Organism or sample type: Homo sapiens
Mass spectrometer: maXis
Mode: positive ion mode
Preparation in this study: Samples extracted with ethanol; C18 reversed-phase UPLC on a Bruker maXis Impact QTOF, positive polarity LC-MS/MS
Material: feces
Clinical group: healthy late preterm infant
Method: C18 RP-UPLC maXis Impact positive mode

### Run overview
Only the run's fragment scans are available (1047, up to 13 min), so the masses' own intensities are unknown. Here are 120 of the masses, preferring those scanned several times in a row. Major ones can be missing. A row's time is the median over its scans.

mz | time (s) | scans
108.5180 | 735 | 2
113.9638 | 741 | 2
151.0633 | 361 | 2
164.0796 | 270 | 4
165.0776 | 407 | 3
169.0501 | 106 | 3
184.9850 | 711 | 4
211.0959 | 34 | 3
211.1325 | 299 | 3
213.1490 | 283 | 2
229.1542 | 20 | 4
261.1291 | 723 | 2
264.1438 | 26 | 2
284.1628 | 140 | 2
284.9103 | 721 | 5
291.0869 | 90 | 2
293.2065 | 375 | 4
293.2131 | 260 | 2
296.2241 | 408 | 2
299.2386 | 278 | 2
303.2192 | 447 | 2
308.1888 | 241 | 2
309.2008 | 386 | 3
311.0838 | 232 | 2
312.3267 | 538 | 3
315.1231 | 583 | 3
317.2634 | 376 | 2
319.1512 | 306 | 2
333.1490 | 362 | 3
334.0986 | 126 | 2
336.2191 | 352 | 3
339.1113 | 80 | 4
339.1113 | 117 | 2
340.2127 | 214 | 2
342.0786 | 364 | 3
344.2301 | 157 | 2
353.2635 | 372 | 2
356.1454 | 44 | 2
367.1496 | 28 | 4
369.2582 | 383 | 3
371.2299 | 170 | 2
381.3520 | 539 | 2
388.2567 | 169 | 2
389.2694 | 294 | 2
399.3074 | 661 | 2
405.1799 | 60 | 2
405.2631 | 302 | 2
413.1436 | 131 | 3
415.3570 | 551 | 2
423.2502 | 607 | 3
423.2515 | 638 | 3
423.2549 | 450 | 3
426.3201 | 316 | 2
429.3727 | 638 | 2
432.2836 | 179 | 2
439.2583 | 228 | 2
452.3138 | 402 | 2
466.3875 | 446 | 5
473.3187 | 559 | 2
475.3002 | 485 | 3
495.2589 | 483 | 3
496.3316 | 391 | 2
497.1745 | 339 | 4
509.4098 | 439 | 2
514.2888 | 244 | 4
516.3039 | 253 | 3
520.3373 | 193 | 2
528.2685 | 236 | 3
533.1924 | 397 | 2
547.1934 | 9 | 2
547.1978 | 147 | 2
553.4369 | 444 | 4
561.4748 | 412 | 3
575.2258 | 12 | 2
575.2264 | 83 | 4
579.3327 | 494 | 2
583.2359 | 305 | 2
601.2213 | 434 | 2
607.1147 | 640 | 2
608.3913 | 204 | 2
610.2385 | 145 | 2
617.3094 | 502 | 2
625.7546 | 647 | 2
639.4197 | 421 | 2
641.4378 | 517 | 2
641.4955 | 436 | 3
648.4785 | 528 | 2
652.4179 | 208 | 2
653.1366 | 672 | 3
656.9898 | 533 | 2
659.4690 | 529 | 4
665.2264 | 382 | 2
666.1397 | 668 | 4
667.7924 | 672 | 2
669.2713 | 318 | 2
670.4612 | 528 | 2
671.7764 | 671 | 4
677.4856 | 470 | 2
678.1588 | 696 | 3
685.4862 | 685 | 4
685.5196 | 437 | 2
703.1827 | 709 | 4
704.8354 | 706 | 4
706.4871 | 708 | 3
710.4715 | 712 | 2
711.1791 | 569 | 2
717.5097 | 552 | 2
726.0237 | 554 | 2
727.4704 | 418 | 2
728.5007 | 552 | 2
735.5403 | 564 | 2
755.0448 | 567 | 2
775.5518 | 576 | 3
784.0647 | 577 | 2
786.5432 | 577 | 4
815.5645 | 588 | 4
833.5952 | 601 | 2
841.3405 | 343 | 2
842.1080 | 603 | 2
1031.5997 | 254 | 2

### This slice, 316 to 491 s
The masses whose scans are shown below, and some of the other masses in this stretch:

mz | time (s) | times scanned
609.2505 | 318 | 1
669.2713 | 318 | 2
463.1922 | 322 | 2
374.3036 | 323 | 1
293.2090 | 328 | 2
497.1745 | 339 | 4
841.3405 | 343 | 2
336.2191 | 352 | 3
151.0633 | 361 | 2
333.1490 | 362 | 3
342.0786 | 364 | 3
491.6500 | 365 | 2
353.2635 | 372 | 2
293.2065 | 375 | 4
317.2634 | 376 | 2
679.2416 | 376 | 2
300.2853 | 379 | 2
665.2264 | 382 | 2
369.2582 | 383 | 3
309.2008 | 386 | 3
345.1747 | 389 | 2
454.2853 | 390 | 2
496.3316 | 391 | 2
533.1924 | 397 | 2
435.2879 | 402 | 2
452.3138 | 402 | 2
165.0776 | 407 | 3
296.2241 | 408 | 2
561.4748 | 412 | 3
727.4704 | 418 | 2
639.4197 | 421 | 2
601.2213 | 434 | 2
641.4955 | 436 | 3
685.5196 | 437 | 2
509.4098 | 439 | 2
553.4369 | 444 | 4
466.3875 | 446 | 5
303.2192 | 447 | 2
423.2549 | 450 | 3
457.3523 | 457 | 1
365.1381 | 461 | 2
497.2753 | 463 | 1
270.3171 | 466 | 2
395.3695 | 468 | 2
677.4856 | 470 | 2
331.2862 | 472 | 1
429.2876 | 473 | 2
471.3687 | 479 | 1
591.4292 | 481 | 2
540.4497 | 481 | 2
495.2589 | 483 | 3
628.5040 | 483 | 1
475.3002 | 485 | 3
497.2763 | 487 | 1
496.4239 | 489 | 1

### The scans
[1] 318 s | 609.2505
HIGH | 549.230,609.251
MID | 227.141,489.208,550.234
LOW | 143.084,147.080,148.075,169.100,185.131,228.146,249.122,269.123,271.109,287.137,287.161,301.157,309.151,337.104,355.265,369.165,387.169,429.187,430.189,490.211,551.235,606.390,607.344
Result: Ion C28H42NaO13+, likely [M+Na]+ of C28H42O13; structure open. A better scan would help confirm this.
Peak formulas, by exact mass:
- 147.080: C10H11O+
- 269.123: C10H21O8+
- 287.137: C10H23O9+
- 287.161: C16H24NaO3+
- 309.151: C20H21O3+
- 369.165: C20H26NaO5+
- 387.169: C18H27O9+
- 429.187: C22H30NaO7+
- 549.230: C26H38NaO11+ loss of C2H4O2
- 609.251: C28H42NaO13+ precursor

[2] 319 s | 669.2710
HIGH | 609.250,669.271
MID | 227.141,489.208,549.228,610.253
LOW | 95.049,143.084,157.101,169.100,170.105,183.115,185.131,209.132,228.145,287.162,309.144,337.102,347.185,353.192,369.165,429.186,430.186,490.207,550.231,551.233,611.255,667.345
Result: Ion formula probably C30H46NaO15+. A better scan would help confirm this.
Peak formulas, by exact mass:
- 95.049: C6H7O+
- 157.101: C12H13+
- 309.144: C18H22NaO3+
- 369.165: C20H26NaO5+
- 429.186: C22H30NaO7+
- 489.208: C24H34NaO9+
- 609.250: C28H42NaO13+ loss of C2H4O2
- 669.271: C30H46NaO15+ precursor

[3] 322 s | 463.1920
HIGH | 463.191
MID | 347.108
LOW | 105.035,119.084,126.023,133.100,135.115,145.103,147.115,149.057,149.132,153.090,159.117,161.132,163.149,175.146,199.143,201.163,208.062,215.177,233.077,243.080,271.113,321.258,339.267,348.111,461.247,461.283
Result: Ion formula probably C22H32NaO9+. A better scan would help confirm this.
Peak formulas, by exact mass:
- 105.035: C7H5O+
- 145.103: C11H13+
- 149.057: C7H10NaO2+
- 159.117: C12H15+
- 233.077: C11H14NaO4+
- 347.108: C16H20NaO7+
- 463.191: C22H32NaO9+ precursor

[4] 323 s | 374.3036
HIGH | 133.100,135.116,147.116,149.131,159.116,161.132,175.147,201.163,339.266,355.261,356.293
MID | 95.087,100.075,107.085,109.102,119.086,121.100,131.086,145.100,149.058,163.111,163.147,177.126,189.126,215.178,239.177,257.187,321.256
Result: Composition C24H40NO2+; not identified further. Class: Steroids and steroid derivatives. A better scan would help confirm this.
Possible structures (probability):
- CC(CCC(N)=O)C1CCC2C3CC=C4CC(O)CCC4(C)C3CCC12C as [M+H]+, p=18%
- CC(CCC(N)=O)C1CCC2C3CC(O)C4CC(O)CCC4(C)C3CCC12C as [M+H-H2O]+ (in silico), p=10%
- other, p=72%
Peak formulas, by exact mass:
- 95.087: C7H11+
- 100.075: C5H10NO+
- 107.085: C8H11+
- 109.102: C8H13+
- 119.086: C9H11+
- 121.100: C9H13+
- 131.086: C10H11+
- 133.100: C10H13+
- 135.116: C10H15+
- 145.100: C11H13+
- 147.116: C11H15+
- 149.058: C9H9O2+
- 149.131: C11H17+
- 159.116: C12H15+
- 161.132: C12H17+
- 163.111: C11H15O+
- 163.147: C12H19+
- 175.147: C13H19+
- 177.126: C12H17O+
- 189.126: C13H17O+
- 201.163: C15H21+
- 215.178: C16H23+
- 321.256: C24H33+ loss of 2 H2O + NH3
- 339.266: C24H35O+ loss of H2O + NH3
- 356.293: C24H38NO+ loss of H2O

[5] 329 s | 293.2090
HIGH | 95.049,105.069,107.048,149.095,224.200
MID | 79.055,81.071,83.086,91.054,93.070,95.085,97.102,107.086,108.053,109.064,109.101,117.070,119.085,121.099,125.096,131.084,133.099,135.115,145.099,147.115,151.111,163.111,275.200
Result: Ion formula probably C18H29O3+. A better scan would help confirm this.
Peak formulas, by exact mass:
- 79.055: C6H7+
- 81.071: C6H9+
- 83.086: C6H11+
- 91.054: C7H7+
- 93.070: C7H9+
- 95.049: C6H7O+
- 95.085: C7H11+
- 97.102: C7H13+
- 105.069: C8H9+
- 107.048: C7H7O+
- 107.086: C8H11+
- 109.064: C7H9O+
- 109.101: C8H13+
- 117.070: C9H9+
- 119.085: C9H11+
- 125.096: C8H13O+
- 131.084: C10H11+
- 149.095: C10H13O+
- 151.111: C10H15O+
- 163.111: C11H15O+
- 275.200: C18H27O2+ loss of H2O

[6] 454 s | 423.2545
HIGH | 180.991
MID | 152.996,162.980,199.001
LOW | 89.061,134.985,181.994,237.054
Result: Ion formula probably C20H40O7P+. A better scan would help confirm this.
Possible structures for C20H39O7P [M+H]+ (probability):
- dibutyl 2-dibutoxyphosphorylbutanedioate, CCCCOC(=O)CC(C(=O)OCCCC)P(=O)(OCCCC)OCCCC, p=33%
- other, p=67%
Peak formulas, by exact mass:
- 134.985: C3H4O4P+
- 152.996: C3H6O5P+
- 162.980: C4H4O5P+
- 180.991: C4H6O6P+

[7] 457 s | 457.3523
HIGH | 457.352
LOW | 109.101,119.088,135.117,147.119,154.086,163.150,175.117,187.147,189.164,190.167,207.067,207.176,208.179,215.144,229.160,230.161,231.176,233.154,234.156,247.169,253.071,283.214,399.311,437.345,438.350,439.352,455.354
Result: Ion formula probably C24H50NaO6+. Another ion of the same compound would help confirm this.

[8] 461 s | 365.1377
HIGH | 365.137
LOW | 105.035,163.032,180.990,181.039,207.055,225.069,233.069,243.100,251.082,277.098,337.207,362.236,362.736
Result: Ion formula probably C20H22NaO5+. A better scan would help confirm this.

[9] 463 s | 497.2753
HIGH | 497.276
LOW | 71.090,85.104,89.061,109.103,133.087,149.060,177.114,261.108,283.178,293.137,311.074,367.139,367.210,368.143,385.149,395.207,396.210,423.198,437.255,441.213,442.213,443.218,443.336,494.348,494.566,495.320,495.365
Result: Ion formula probably C24H42NaO9+. A better scan would help confirm this.
Peak formulas, by exact mass:
- 89.061: C4H9O2+
- 109.103: C8H13+
- 133.087: C6H13O3+
- 149.060: C9H9O2+
- 177.114: C8H17O4+
- 261.108: C13H18NaO4+
- 283.178: C12H27O7+
- 293.137: C14H22NaO5+
- 311.074: C12H16NaO8+
- 367.139: C16H24NaO8+
- 385.149: C16H26NaO9+
- 423.198: C20H32NaO8+ loss of C4H10O
- 441.213: C20H34NaO9+ loss of C4H8
- 497.276: C24H42NaO9+ precursor

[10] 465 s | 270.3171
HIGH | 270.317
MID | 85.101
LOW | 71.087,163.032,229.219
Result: Ion formula probably C18H40N+. Class: Organonitrogen compounds. A better scan would help confirm this.
Peak formulas, by exact mass:
- 71.087: C5H11+
- 85.101: C6H13+
- 270.317: C18H40N+ precursor

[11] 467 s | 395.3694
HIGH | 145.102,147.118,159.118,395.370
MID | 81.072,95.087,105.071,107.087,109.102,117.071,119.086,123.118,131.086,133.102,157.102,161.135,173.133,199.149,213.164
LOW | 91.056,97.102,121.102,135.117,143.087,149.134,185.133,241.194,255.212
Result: Ion formula probably C29H47+. Class: Steroids and steroid derivatives.
Possible structures (probability):
- Ikshusterol, CCC(CCC(C)C1CCC2C3C(O)C=C4CC(O)CCC4(C)C3CCC12C)C(C)C as [M+H-2H2O]+, p=19%
- Stigmast-4-ene-3,6-diol, CCC(CCC(C)C1CCC2C3CC(O)C4=CC(O)CCC4(C)C3CCC12C)C(C)C as [M+H-2H2O]+, p=4%
- CCC(CCC(C)C1CCC2C3C=CC4=CC=CCC4(C)C3CCC12C)C(C)C as [M+H]+, p=4%
- other, p=73%
Peak formulas, by exact mass:
- 81.072: C6H9+
- 91.056: C7H7+
- 95.087: C7H11+
- 97.102: C7H13+
- 105.071: C8H9+
- 107.087: C8H11+
- 109.102: C8H13+
- 117.071: C9H9+
- 119.086: C9H11+
- 121.102: C9H13+
- 123.118: C9H15+
- 131.086: C10H11+
- 133.102: C10H13+
- 135.117: C10H15+
- 143.087: C11H11+
- 145.102: C11H13+
- 147.118: C11H15+
- 149.134: C11H17+
- 157.102: C12H13+
- 159.118: C12H15+
- 173.133: C13H17+
- 185.133: C14H17+
- 199.149: C15H19+
- 213.164: C16H21+
- 241.194: C18H25+
- 255.212: C19H27+
- 395.370: C29H47+ precursor

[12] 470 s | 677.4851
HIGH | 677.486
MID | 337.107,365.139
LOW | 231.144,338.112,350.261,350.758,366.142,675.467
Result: Ion formula probably C34H70NaO11+. Another ion of the same compound would help confirm this.

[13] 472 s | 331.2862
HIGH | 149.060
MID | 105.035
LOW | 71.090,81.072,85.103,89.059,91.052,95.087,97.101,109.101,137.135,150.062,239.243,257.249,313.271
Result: Ion formula probably C19H39O4+. A better scan would help confirm this.

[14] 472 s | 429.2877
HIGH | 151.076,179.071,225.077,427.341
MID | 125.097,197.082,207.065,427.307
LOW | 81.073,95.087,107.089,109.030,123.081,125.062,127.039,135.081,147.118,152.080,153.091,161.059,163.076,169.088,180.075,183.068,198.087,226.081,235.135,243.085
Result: Ion C23H41O7+, likely [M+H]+ of C23H40O7; structure open. A better scan would help confirm this.
Peak formulas, by exact mass:
- 109.030: C6H5O2+
- 123.081: C8H11O+
- 125.062: C7H9O2+
- 125.097: C8H13O+
- 127.039: C6H7O3+
- 135.081: C9H11O+
- 151.076: C9H11O2+
- 161.059: C10H9O2+
- 169.088: C9H13O3+
- 179.071: C10H11O3+
- 197.082: C10H13O4+
- 207.065: C11H11O4+
- 225.077: C11H13O5+
- 243.085: C11H15O6+

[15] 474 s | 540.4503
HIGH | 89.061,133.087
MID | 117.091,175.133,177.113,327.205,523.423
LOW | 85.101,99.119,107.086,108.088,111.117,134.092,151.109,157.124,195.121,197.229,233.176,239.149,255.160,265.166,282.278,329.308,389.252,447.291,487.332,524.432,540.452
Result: Ion formula probably C28H62NO8+. A better scan would help confirm this.
Possible structures for C28H58O8 [M+NH4]+ (probability):
- CCCCCCCCCCCCCCOCCOCCOCCOCCOCCOCCOCCO, p=40%
- other, p=60%
Peak formulas, by exact mass:
- 85.101: C6H13+
- 107.086: C8H11+
- 111.117: C8H15+
- 117.091: C6H13O2+
- 157.124: C9H17O2+
- 175.133: C9H19O3+
- 195.121: C8H19O5+
- 197.229: C14H29+
- 233.176: C12H25O4+
- 239.149: C10H23O6+
- 255.160: C14H23O4+
- 265.166: C12H25O6+
- 282.278: C18H36NO+
- 327.205: C14H31O8+
- 523.423: C28H59O8+ loss of NH3
- 540.452: C28H62NO8+ precursor

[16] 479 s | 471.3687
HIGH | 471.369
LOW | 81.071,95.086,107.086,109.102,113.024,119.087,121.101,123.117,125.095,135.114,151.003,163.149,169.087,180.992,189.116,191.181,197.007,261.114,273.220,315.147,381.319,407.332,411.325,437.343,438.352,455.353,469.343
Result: Ion formula probably C27H51O6+. A better scan would help confirm this.

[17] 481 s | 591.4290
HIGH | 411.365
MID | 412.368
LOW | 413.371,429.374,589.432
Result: Ion C35H59O7+, likely [M+H]+ of C35H58O7; structure open. A better scan would help confirm this.
Possible structures for C35H58O7 [M+H]+ (probability):
- CCC(CCC(C)C1CCC2C3C(=O)C=C4CC(OC5OC(CO)C(O)C(O)C5O)CCC4(C)C3CCC12C)C(C)C, p=38%
- other, p=62%
Peak formulas, by exact mass:
- 411.365: C29H47O+

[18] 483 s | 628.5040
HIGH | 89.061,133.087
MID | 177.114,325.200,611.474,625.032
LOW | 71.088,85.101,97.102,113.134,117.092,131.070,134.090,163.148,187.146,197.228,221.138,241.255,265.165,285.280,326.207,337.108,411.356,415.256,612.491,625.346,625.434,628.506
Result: Ion formula probably C32H70NO10+. A better scan would help confirm this.
Possible structures for C32H66O10 [M+NH4]+ (probability):
- CCCCCCCCCCCCCCOCCOCCOCCOCCOCCOCCOCCOCCOCCO, p=26%
- CCCCCCCCOCCOCCOCCOCCOCCOCCOCCOCCOCCOCCCCCC, p=3%
- CCCCCCCOCCOCCOCCOCCOCCOCCOCCOCCOCCOCCCCCCC, p=3%
- other, p=68%
Peak formulas, by exact mass:
- 85.101: C6H13+
- 89.061: C4H9O2+
- 97.102: C7H13+
- 113.134: C8H17+
- 117.092: C6H13O2+
- 131.070: C6H11O3+
- 133.087: C6H13O3+
- 163.148: C12H19+
- 177.114: C8H17O4+
- 187.146: C14H19+
- 197.228: C14H29+
- 221.138: C10H21O5+
- 241.255: C16H33O+
- 265.165: C12H25O6+
- 285.280: C18H37O2+
- 325.200: C18H29O5+
- 415.256: C18H39O10+
- 611.474: C32H67O10+ loss of NH3
- 628.506: C32H70NO10+ precursor

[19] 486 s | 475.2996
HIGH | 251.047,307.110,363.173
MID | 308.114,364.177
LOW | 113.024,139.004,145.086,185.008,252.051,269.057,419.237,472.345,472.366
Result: Ion C28H44O4P+, likely [M+H]+ of C28H43O4P; structure open. Class: Organic phosphoric acids and derivatives.
Peak formulas, by exact mass:
- 307.110: C16H20O4P+
- 363.173: C20H28O4P+
- 419.237: C24H36O4P+ loss of C4H8

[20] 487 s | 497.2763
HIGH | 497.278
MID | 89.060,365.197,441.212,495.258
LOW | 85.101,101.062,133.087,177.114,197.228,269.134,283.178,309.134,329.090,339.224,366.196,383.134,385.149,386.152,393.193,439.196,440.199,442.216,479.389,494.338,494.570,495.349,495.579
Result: Ion formula probably C24H41N4O5S+. A better scan would help confirm this.

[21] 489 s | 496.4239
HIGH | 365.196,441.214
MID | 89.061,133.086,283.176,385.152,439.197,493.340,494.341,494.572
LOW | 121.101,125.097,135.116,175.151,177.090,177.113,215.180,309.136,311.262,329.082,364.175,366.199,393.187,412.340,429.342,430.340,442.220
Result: Ion formula probably C26H58NO7+. A better scan would help confirm this. Some main peaks are unassigned, so the spectrum may be mixed.

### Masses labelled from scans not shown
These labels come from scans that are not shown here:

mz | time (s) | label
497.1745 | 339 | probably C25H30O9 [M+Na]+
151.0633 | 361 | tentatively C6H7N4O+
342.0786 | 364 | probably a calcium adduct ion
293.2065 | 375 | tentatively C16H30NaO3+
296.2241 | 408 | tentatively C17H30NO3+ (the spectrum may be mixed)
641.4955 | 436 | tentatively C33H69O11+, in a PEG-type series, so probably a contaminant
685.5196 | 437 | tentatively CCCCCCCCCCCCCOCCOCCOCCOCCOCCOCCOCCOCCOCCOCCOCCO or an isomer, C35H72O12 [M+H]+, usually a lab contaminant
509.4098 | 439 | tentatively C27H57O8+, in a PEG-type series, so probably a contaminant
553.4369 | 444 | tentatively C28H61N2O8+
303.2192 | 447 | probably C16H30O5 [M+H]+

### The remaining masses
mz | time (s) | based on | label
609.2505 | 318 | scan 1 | probably C28H42O13 [M+Na]+
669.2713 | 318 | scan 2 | tentatively C30H46NaO15+
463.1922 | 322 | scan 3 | tentatively C22H32NaO9+
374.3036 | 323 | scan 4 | probably C24H40NO2+
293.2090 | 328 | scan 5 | tentatively C18H29O3+
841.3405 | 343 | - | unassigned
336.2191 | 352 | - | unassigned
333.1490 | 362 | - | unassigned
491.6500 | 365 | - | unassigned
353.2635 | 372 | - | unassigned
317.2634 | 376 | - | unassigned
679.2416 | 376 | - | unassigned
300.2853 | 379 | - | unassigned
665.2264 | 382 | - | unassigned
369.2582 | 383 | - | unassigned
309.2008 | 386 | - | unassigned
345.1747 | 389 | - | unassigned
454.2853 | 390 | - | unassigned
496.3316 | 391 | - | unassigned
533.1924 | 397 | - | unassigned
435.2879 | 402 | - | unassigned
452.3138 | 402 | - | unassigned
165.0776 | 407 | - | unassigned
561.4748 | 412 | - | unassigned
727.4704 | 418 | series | probably an ethoxylated polymer, one of a series 44.026 Da apart in neutral mass
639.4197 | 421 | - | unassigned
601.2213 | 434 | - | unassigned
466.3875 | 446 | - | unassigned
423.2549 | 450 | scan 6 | tentatively C20H40O7P+
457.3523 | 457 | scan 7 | tentatively C24H50NaO6+
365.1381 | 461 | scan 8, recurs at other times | tentatively C20H22NaO5+ (perhaps background, or a peak's tail)
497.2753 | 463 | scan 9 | tentatively C24H42NaO9+
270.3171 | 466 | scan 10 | tentatively C18H40N+
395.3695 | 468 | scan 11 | tentatively C29H47+
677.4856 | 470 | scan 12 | tentatively C34H70NaO11+
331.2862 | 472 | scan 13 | tentatively C19H39O4+
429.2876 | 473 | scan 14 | probably C23H40O7 [M+H]+
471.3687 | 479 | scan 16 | tentatively C27H51O6+
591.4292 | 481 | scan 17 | probably C35H58O7 [M+H]+
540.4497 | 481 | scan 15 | tentatively C28H62NO8+
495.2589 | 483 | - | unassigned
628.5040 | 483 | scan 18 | tentatively C32H70NO10+
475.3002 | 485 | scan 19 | probably C28H43O4P [M+H]+
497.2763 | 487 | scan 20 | tentatively C24H41N4O5S+
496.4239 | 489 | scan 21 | tentatively C26H58NO7+ (the spectrum may be mixed)